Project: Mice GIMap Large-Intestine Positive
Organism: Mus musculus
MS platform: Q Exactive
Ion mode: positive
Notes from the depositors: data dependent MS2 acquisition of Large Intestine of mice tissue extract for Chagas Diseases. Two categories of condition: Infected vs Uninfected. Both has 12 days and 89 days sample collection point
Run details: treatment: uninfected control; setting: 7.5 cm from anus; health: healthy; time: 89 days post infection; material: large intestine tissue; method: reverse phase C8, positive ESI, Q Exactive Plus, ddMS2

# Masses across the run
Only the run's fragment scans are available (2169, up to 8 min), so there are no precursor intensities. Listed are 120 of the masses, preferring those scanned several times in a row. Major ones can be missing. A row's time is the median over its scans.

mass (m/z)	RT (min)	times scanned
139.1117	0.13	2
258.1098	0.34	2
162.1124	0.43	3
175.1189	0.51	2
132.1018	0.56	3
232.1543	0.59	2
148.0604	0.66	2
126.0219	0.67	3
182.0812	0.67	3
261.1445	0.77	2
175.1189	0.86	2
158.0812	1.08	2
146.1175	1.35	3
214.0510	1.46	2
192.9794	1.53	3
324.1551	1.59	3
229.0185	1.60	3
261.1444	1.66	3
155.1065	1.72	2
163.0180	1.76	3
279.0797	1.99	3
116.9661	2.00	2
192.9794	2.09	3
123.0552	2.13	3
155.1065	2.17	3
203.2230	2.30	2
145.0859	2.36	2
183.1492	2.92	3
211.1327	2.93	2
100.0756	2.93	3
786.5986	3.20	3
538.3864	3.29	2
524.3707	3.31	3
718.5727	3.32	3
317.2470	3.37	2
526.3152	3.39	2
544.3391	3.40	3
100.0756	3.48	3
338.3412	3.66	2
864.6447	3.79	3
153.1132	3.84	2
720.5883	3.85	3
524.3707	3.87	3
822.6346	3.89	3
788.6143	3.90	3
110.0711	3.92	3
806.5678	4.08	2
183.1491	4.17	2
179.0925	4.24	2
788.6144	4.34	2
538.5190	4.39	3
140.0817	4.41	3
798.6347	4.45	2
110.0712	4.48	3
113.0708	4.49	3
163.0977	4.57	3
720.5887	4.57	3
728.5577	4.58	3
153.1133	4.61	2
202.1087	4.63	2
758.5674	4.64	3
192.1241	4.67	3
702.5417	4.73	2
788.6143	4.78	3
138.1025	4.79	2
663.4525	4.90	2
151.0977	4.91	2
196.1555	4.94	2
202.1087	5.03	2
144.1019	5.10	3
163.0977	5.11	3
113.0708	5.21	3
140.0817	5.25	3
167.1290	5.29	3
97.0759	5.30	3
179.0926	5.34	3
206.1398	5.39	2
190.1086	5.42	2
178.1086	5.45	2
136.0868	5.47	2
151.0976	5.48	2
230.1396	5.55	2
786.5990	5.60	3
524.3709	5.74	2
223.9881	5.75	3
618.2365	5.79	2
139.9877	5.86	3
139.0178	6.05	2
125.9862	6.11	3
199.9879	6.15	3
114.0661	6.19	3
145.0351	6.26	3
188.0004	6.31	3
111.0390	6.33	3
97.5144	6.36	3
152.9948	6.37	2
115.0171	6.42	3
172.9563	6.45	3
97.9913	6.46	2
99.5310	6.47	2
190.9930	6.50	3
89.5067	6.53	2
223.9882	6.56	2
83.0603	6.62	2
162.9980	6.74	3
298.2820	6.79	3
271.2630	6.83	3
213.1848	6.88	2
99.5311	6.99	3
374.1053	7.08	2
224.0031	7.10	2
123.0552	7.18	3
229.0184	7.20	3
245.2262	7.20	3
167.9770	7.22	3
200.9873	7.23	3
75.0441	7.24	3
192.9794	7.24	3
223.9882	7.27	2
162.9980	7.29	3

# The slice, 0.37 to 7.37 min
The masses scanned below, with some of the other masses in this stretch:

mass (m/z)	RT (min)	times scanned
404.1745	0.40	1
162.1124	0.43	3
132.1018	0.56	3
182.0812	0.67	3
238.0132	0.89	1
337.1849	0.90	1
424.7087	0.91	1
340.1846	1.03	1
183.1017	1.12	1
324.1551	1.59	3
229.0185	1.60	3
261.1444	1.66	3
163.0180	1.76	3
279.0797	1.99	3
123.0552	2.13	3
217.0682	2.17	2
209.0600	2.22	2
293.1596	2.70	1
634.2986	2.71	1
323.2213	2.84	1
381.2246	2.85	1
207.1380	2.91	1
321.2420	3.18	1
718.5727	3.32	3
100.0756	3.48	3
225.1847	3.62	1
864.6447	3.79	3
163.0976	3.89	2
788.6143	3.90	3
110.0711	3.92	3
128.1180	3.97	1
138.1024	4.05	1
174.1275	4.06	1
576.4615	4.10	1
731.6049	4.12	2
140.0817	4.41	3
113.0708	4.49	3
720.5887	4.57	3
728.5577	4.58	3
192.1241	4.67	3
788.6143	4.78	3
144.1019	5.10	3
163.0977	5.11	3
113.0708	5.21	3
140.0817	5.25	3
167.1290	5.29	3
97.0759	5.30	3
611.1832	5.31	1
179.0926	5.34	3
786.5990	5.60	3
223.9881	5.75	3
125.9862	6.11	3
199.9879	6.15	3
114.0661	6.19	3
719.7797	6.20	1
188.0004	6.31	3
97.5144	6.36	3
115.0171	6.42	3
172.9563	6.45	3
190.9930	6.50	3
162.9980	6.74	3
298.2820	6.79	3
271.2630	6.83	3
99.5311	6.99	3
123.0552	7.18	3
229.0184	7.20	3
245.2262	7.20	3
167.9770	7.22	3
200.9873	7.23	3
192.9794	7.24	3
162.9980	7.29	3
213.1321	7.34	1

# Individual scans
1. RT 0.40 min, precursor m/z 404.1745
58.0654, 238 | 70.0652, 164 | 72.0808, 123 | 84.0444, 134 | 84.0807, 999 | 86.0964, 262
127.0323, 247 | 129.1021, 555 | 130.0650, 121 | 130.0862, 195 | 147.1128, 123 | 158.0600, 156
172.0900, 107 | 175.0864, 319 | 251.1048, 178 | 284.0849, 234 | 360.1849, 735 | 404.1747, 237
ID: Ion formula probably C19H26N5O3S+. Estimated probability 0.52.
Peak formulas, by exact mass:
  58.0654 C3H8N+
  70.0652 C4H8N+
  72.0808 C4H10N+
  84.0444 C4H6NO+
  84.0807 C5H10N+
  86.0964 C5H12N+
  127.0323 C5H7N2S+
  129.1021 C6H13N2O+
  130.0650 C9H8N+
  130.0862 C6H12NO2+
  147.1128 C6H15N2O2+
  158.0600 C10H8NO+
  172.0900 C7H14N3S+
  175.0864 C10H11N2O+
  284.0849 C15H14N3OS+
  360.1849 C18H26N5OS+ loss of CO2
  404.1747 C19H26N5O3S+ precursor

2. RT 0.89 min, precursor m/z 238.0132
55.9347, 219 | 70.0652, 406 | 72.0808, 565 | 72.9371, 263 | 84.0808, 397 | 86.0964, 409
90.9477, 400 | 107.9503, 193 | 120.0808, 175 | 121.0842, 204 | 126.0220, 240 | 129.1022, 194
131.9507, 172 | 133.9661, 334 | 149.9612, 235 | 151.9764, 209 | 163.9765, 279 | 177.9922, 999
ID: Likely inorganic or metal-containing ion. Estimated probability 0.80.

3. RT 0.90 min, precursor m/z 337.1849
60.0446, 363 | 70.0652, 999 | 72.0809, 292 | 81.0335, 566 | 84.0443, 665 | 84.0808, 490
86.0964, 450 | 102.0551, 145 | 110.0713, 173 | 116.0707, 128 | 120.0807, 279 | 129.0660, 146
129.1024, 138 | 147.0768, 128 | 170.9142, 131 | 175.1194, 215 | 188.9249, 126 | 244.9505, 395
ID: Low-mass fragments fit 147.0768 C5H11N2O3+, 129.1024 C6H13N2O+, 129.0660 C5H9N2O2+, 120.0807 C8H10N+, 116.0707 C5H10NO2+, 110.0713 C5H8N3+, 102.0551 C4H8NO2+, 86.0964 C5H12N+, 84.0808 C5H10N+, 84.0443 C4H6NO+, 81.0335 C5H5O+, 72.0809 C4H10N+, 70.0652 C4H8N+, 60.0446 C2H6NO+. Commonly read as 120.0807 (phenylalanine immonium), 110.0713 (histidine immonium), 86.0964 (leucine or isoleucine immonium), though other structures fit.

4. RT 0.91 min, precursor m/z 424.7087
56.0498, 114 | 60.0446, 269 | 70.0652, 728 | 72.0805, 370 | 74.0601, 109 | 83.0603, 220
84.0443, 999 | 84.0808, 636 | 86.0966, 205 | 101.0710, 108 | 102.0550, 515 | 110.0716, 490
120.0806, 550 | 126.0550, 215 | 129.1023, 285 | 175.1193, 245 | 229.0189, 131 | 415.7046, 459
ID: Low-mass fragments fit 129.1023 C6H13N2O+, 126.0550 C6H8NO2+, 120.0806 C8H10N+, 110.0716 C5H8N3+, 102.0550 C4H8NO2+, 101.0710 C4H9N2O+, 86.0966 C5H12N+, 84.0808 C5H10N+, 84.0443 C4H6NO+, 83.0603 C4H7N2+, 74.0601 C3H8NO+, 72.0805 C4H10N+, 70.0652 C4H8N+, 60.0446 C2H6NO+, 56.0498 C3H6N+. Commonly read as 120.0806 (phenylalanine immonium), 110.0716 (histidine immonium), 86.0966 (leucine or isoleucine immonium), though other structures fit.

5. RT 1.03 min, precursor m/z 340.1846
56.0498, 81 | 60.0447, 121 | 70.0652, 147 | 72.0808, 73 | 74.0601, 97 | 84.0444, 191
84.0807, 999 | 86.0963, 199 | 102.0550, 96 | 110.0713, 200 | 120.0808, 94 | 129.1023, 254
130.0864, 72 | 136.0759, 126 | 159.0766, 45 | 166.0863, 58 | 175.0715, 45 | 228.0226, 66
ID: Ion formula probably C14H27N3NaO5+. This ion alone may not settle the call. Estimated probability 0.58.
Peak formulas, by exact mass:
  56.0498 C3H6N+
  60.0447 C2H6NO+
  70.0652 C4H8N+
  72.0808 C4H10N+
  74.0601 C3H8NO+
  84.0444 C4H6NO+
  84.0807 C5H10N+
  86.0963 C5H12N+
  102.0550 C4H8NO2+
  110.0713 C5H8N3+
  120.0808 C8H10N+
  129.1023 C6H13N2O+
  130.0864 C6H12NO2+
  136.0759 C8H10NO+
  159.0766 C6H11N2O3+
  166.0863 C9H12NO2+
  175.0715 C6H11N2O4+

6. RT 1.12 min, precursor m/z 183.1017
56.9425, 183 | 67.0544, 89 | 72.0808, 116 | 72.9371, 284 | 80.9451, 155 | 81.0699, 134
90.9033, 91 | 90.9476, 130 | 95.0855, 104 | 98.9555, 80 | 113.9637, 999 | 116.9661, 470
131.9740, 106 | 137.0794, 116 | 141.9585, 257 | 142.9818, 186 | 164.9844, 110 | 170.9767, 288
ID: Ion formula probably C10H15O3+. This scan alone may not settle the call. Some main peaks are unassigned, so the spectrum may be mixed.

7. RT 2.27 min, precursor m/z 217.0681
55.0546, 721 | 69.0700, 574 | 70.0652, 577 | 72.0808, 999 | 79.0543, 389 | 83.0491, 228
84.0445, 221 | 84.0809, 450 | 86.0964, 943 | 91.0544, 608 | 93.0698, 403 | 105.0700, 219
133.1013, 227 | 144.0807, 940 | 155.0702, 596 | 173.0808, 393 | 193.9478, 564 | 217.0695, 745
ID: Low-mass fragments fit 144.0807 C10H10N+, 105.0700 C8H9+, 93.0698 C7H9+, 91.0544 C7H7+, 84.0445 C4H6NO+, 79.0543 C6H7+, 70.0652 C4H8N+, 55.0546 C4H7+. Commonly read as 91.0544 (benzyl or tropylium), 84.0445 (glutamate or glutamine fragment), 70.0652 (proline immonium), though other structures fit.

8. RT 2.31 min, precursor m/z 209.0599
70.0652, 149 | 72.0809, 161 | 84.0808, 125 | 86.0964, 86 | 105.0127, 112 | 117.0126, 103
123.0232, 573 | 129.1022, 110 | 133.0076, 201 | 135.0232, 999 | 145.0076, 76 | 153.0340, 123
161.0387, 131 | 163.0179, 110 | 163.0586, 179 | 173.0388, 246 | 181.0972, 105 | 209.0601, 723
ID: Neutral losses: 2 H2O to 173.0388, C2H6O to 163.0179, SO3 to 129.1022. Low-mass fragments fit 129.1022 C6H13N2O+, 86.0964 C5H12N+, 84.0808 C5H10N+, 72.0809 C4H10N+, 70.0652 C4H8N+.

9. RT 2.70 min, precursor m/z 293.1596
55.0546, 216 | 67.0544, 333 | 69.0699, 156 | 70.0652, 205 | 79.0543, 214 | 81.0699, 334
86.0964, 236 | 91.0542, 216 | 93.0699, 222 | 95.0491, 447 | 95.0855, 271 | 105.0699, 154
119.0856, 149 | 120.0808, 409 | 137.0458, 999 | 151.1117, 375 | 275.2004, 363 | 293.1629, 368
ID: Low-mass fragments fit 137.0458 C5H5N4O+, 120.0808 C8H10N+, 95.0855 C7H11+, 93.0699 C7H9+, 91.0542 C7H7+, 86.0964 C5H12N+, 81.0699 C6H9+, 79.0543 C6H7+, 70.0652 C4H8N+, 69.0699 C5H9+, 67.0544 C5H7+, 55.0546 C4H7+. Commonly read as 120.0808 (phenylalanine immonium), 91.0542 (benzyl or tropylium), 86.0964 (leucine or isoleucine immonium), though other structures fit.

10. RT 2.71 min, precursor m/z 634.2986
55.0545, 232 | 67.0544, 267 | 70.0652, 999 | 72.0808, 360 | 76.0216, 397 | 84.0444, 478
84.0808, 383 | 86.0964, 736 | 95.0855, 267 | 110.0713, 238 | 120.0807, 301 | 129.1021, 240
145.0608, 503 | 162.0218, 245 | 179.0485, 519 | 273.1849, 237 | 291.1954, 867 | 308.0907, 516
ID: Low-mass fragments fit 145.0608 C5H9N2O3+, 129.1021 C6H13N2O+, 120.0807 C8H10N+, 110.0713 C5H8N3+, 95.0855 C7H11+, 86.0964 C5H12N+, 84.0808 C5H10N+, 84.0444 C4H6NO+, 72.0808 C4H10N+, 70.0652 C4H8N+, 67.0544 C5H7+, 55.0545 C4H7+. Commonly read as 120.0807 (phenylalanine immonium), 110.0713 (histidine immonium), 86.0964 (leucine or isoleucine immonium), though other structures fit.

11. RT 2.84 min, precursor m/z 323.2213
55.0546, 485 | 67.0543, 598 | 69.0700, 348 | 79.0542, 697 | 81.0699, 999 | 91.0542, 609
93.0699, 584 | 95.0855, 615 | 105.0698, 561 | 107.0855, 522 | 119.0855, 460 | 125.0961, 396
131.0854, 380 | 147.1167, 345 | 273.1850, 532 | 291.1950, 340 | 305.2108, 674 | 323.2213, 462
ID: Neutral losses: H2O to 305.2108, CH4O to 291.1950. Low-mass fragments fit 147.1167 C11H15+, 131.0854 C10H11+, 125.0961 C8H13O+, 119.0855 C9H11+, 107.0855 C8H11+, 105.0698 C8H9+, 95.0855 C7H11+, 93.0699 C7H9+, 91.0542 C7H7+, 81.0699 C6H9+, 79.0542 C6H7+, 69.0700 C5H9+, 67.0543 C5H7+, 55.0546 C4H7+. Commonly read as 91.0542 (benzyl or tropylium), though other structures fit.

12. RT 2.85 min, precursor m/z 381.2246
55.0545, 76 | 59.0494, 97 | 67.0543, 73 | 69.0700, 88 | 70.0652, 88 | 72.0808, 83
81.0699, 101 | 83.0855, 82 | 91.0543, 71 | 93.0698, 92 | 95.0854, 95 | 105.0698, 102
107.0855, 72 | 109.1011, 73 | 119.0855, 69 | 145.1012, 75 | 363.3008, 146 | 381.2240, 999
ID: Low-mass fragments fit 145.1012 C11H13+, 119.0855 C9H11+, 109.1011 C8H13+, 107.0855 C8H11+, 105.0698 C8H9+, 95.0854 C7H11+, 93.0698 C7H9+, 91.0543 C7H7+, 83.0855 C6H11+, 81.0699 C6H9+, 72.0808 C4H10N+, 70.0652 C4H8N+, 69.0700 C5H9+, 67.0543 C5H7+, 59.0494 C3H7O+, 55.0545 C4H7+. Commonly read as 91.0543 (benzyl or tropylium), 70.0652 (proline immonium), though other structures fit.

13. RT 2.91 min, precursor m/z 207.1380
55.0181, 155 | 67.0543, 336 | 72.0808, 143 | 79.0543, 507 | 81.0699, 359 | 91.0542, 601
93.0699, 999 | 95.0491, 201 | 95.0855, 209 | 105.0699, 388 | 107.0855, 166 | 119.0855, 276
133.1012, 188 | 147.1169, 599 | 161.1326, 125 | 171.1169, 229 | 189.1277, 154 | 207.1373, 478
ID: Neutral losses: H2O to 189.1277, 2 H2O to 171.1169, CH2O2 to 161.1326, C2H4O2 to 147.1169. Low-mass fragments fit 161.1326 C12H17+, 147.1169 C11H15+, 133.1012 C10H13+, 119.0855 C9H11+, 107.0855 C8H11+, 105.0699 C8H9+, 95.0855 C7H11+, 95.0491 C6H7O+, 93.0699 C7H9+, 91.0542 C7H7+, 81.0699 C6H9+, 79.0543 C6H7+, 72.0808 C4H10N+, 67.0543 C5H7+, 55.0181 C3H3O+. Commonly read as 91.0542 (benzyl or tropylium), though other structures fit.

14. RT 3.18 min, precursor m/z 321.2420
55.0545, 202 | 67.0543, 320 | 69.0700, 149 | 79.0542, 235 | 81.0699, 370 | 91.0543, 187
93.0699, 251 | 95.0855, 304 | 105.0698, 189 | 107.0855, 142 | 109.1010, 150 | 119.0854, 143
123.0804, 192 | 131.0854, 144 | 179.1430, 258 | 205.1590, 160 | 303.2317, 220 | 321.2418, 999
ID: Neutral losses: H2O to 303.2317. Low-mass fragments fit 131.0854 C10H11+, 123.0804 C8H11O+, 119.0854 C9H11+, 109.1010 C8H13+, 107.0855 C8H11+, 105.0698 C8H9+, 95.0855 C7H11+, 93.0699 C7H9+, 91.0543 C7H7+, 81.0699 C6H9+, 79.0542 C6H7+, 69.0700 C5H9+, 67.0543 C5H7+, 55.0545 C4H7+. Commonly read as 91.0543 (benzyl or tropylium), though other structures fit.

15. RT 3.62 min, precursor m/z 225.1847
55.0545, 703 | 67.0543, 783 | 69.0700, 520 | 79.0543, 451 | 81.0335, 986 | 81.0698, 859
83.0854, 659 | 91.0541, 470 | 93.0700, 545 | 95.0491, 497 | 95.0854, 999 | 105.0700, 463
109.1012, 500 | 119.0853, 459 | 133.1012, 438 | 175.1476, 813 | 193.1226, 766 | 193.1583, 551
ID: Neutral losses: CH4O to 193.1583. Low-mass fragments fit 109.1012 C8H13+, 95.0854 C7H11+, 95.0491 C6H7O+, 93.0700 C7H9+, 83.0854 C6H11+, 81.0698 C6H9+, 81.0335 C5H5O+, 79.0543 C6H7+, 69.0700 C5H9+, 67.0543 C5H7+, 55.0545 C4H7+.

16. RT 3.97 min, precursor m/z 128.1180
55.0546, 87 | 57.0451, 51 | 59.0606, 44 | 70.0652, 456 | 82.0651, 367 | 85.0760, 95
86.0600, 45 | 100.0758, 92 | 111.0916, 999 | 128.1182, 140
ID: Ion C6H14N3+, likely [M+H]+ of C6H13N3; structure open. Estimated probability 0.90.
Possible structures for C6H13N3 [M+H]+ (probability):
  2-(2-methyl-4,5-dihydroimidazol-1-yl)ethanamine, CC1=NCCN1CCN: 23%
  (2-methyl-1,4,5,6-tetrahydropyrimidin-6-yl)methanamine, CC1=NCCC(CN)N1: 6%
  2,6-dimethyl-1,4,5,6-tetrahydropyrimidin-4-amine, CC1=NC(N)CC(C)N1: 4%
  not listed: 67%
Peak formulas, by exact mass:
  55.0546 C4H7+ loss of C2H7N3
  57.0451 C2H5N2+ loss of C4H9N
  59.0606 C2H7N2+ loss of C4H7N
  70.0652 C4H8N+ loss of C2H6N2
  82.0651 C5H8N+ loss of CH6N2
  85.0760 C4H9N2+ loss of C2H5N
  111.0916 C6H11N2+ loss of NH3
  128.1182 C6H14N3+ precursor

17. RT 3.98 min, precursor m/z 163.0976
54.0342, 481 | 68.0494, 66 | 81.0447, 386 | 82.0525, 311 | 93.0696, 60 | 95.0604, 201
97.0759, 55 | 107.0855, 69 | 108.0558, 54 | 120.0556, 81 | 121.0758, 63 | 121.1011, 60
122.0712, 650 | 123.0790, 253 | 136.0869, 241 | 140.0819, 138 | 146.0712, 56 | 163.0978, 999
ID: Composition C8H11N4+; not identified further. Estimated probability 1.00.
Peak formulas, by exact mass:
  54.0342 C3H4N+
  68.0494 C4H6N+ loss of C4H5N3
  81.0447 C4H5N2+ loss of C4H6N2
  95.0604 C5H7N2+ loss of C3H4N2
  97.0759 C5H9N2+ loss of C3H2N2
  108.0558 C5H6N3+ loss of C3H5N
  120.0556 C6H6N3+ loss of C2H5N
  121.0758 C7H9N2+ loss of CH2N2
  122.0712 C6H8N3+ loss of C2H3N
  123.0790 C6H9N3+•
  136.0869 C7H10N3+ loss of HCN
  146.0712 C8H8N3+ loss of NH3
  163.0978 C8H11N4+ precursor

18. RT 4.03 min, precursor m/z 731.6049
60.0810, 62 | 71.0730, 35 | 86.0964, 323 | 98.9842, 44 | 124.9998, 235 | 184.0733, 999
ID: Fragments are those of a sphingomyelin. Mass fits SM 36:1;O2, C41H83N2O6P, as [M+H]+. Only the total of carbons and double bonds is known.
Peak formulas, by exact mass:
  60.0810 C3H10N+
  86.0964 C5H12N+
  98.9842 H4O4P+
  124.9998 C2H6O4P+
  184.0733 C5H15NO4P+

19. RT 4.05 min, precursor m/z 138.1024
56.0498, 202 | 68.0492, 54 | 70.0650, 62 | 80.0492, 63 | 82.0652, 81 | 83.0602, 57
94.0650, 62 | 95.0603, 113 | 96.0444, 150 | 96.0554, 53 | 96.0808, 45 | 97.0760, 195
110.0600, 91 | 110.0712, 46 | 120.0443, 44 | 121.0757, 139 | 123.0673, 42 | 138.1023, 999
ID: Composition C7H12N3+; not identified further. Estimated probability 0.98.
Peak formulas, by exact mass:
  56.0498 C3H6N+ loss of C4H6N2
  68.0492 C4H6N+ loss of C3H6N2
  70.0650 C4H8N+ loss of C3H4N2
  80.0492 C5H6N+ loss of C2H6N2
  82.0652 C5H8N+ loss of C2H4N2
  83.0602 C4H7N2+ loss of C3H5N
  94.0650 C6H8N+ loss of CH4N2
  95.0603 C5H7N2+ loss of C2H5N
  96.0554 C4H6N3+ loss of C3H6
  96.0808 C6H10N+ loss of CH2N2
  97.0760 C5H9N2+ loss of C2H3N
  110.0712 C5H8N3+ loss of C2H4
  121.0757 C7H9N2+ loss of NH3
  138.1023 C7H12N3+ precursor

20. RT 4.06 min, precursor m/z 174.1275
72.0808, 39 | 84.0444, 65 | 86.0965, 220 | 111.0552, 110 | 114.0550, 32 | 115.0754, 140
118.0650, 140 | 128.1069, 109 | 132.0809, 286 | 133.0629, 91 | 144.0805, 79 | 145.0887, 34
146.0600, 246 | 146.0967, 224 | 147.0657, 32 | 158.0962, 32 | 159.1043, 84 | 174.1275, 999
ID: Composition C12H16N+; not identified further. Estimated probability 1.00.
Possible structures (probability):
  2,2,4-Trimethyl-1,2-dihydroquinoline, CC1=CC(C)(C)Nc2ccccc21 as [M+H]+: 15%
  2-(1,2,3,4-tetrahydroquinolin-2-yl)propan-2-ol, CC(C)(O)C1CCc2ccccc2N1 as [M+H-H2O]+: 4%
  not listed: 81%
Peak formulas, by exact mass:
  72.0808 C4H10N+
  86.0965 C5H12N+ loss of C7H4
  118.0650 C8H8N+ loss of C4H8
  132.0809 C9H10N+ loss of C3H6
  144.0805 C10H10N+ loss of C2H6
  145.0887 C10H11N+•
  146.0967 C10H12N+ loss of C2H4
  158.0962 C11H12N+ loss of CH4
  159.1043 C11H13N+•
  174.1275 C12H16N+ precursor

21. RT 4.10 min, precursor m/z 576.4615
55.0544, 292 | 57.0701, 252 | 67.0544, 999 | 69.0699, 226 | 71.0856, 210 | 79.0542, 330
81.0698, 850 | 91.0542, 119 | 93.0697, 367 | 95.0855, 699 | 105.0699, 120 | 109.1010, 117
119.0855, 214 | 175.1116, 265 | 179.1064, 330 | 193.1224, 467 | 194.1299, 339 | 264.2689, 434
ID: Ion formula probably C35H62NO5+. This spectrum alone may not be enough to confirm it. Estimated probability 0.68.
Peak formulas, by exact mass:
  55.0544 C4H7+
  57.0701 C4H9+
  67.0544 C5H7+
  69.0699 C5H9+
  71.0856 C5H11+
  79.0542 C6H7+
  81.0698 C6H9+
  91.0542 C7H7+
  93.0697 C7H9+
  95.0855 C7H11+
  105.0699 C8H9+
  109.1010 C8H13+
  119.0855 C9H11+
  175.1116 C12H15O+
  179.1064 C11H15O2+
  193.1224 C12H17O2+
  194.1299 C12H18O2+•
  264.2689 C18H34N+

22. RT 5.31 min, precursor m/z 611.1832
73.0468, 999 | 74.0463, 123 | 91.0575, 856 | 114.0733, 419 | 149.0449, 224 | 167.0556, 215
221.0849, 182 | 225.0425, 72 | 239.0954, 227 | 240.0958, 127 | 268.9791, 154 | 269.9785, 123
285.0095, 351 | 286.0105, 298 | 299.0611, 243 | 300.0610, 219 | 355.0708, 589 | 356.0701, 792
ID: Likely siloxane background ion. This scan alone may not settle the call. Estimated probability 0.91.

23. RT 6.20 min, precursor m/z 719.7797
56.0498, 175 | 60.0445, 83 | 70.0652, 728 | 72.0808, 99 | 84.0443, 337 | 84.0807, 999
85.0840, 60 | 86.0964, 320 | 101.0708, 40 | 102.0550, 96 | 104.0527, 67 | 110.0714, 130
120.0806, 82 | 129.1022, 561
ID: Low-mass fragments fit 129.1022 C6H13N2O+, 120.0806 C8H10N+, 110.0714 C5H8N3+, 102.0550 C4H8NO2+, 86.0964 C5H12N+, 84.0807 C5H10N+, 84.0443 C4H6NO+, 72.0808 C4H10N+, 70.0652 C4H8N+, 60.0445 C2H6NO+, 56.0498 C3H6N+. Commonly read as 86.0964 (leucine or isoleucine immonium), 84.0807 (lysine or pipecolate immonium), 84.0443 (glutamate or glutamine fragment), though other structures fit.

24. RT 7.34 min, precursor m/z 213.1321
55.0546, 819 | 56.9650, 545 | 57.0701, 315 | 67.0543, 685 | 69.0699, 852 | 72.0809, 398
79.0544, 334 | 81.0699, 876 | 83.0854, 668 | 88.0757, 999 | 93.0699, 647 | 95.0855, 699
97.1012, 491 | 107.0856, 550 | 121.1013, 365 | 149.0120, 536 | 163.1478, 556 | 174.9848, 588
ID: Low-mass fragments fit 163.1478 C12H19+, 121.1013 C9H13+, 107.0856 C8H11+, 97.1012 C7H13+, 95.0855 C7H11+, 93.0699 C7H9+, 88.0757 C4H10NO+, 83.0854 C6H11+, 81.0699 C6H9+, 79.0544 C6H7+, 72.0809 C4H10N+, 69.0699 C5H9+, 67.0543 C5H7+, 57.0701 C4H9+, 55.0546 C4H7+.

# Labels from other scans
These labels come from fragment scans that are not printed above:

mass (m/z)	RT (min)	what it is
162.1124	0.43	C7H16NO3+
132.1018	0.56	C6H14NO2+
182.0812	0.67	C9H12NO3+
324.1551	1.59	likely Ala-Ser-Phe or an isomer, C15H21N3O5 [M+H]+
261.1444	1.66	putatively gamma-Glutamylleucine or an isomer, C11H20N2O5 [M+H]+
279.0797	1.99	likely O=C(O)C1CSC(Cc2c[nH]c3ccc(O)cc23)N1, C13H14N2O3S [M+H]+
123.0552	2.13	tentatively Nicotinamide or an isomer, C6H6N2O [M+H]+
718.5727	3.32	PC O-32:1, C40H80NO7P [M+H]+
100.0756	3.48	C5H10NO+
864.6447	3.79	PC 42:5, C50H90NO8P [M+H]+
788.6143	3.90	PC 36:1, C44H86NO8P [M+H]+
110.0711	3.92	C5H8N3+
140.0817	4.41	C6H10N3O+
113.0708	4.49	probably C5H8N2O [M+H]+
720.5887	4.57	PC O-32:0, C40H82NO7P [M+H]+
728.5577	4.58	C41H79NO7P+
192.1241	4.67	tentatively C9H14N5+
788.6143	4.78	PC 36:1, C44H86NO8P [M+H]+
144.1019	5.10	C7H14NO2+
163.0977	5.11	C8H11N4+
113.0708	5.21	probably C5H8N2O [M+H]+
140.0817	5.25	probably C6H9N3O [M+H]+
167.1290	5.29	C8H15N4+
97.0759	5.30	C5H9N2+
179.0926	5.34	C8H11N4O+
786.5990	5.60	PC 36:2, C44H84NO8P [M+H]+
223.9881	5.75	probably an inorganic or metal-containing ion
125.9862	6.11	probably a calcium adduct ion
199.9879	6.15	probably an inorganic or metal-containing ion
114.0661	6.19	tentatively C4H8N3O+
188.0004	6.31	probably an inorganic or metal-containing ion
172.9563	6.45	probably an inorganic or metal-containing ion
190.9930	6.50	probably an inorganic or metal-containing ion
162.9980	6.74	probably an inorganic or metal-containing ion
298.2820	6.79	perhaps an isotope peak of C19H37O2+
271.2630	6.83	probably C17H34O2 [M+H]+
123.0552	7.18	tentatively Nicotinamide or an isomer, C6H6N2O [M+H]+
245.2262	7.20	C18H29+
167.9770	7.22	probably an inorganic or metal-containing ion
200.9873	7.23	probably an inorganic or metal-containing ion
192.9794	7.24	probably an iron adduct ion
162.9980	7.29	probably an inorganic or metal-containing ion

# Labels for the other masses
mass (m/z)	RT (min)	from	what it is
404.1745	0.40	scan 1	tentatively C19H26N5O3S+
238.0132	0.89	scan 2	probably an inorganic or metal-containing ion
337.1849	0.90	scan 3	unassigned
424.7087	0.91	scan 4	unassigned
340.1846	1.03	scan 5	tentatively C14H27N3NaO5+
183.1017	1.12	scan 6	tentatively C10H15O3+ (the spectrum may be mixed)
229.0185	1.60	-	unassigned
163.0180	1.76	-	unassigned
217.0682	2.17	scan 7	unassigned
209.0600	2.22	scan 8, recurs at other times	unassigned (perhaps background, or a peak's tail)
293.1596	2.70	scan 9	unassigned
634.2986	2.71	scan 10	unassigned
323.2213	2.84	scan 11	unassigned
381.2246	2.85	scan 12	unassigned
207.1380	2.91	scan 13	unassigned
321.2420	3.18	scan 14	unassigned
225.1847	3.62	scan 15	unassigned
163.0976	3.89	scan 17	C8H11N4+
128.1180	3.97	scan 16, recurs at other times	probably C6H13N3 [M+H]+ (perhaps background, or a peak's tail)
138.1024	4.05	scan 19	C7H12N3+
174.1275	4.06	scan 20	C12H16N+
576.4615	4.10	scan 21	tentatively C35H62NO5+
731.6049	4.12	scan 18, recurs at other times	SM 36:1;O2, C41H83N2O6P [M+H]+ (perhaps background, or a peak's tail)
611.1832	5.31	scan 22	probably a siloxane background ion
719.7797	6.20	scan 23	unassigned
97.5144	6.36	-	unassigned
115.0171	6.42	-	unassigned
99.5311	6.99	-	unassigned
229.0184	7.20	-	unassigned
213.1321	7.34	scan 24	unassigned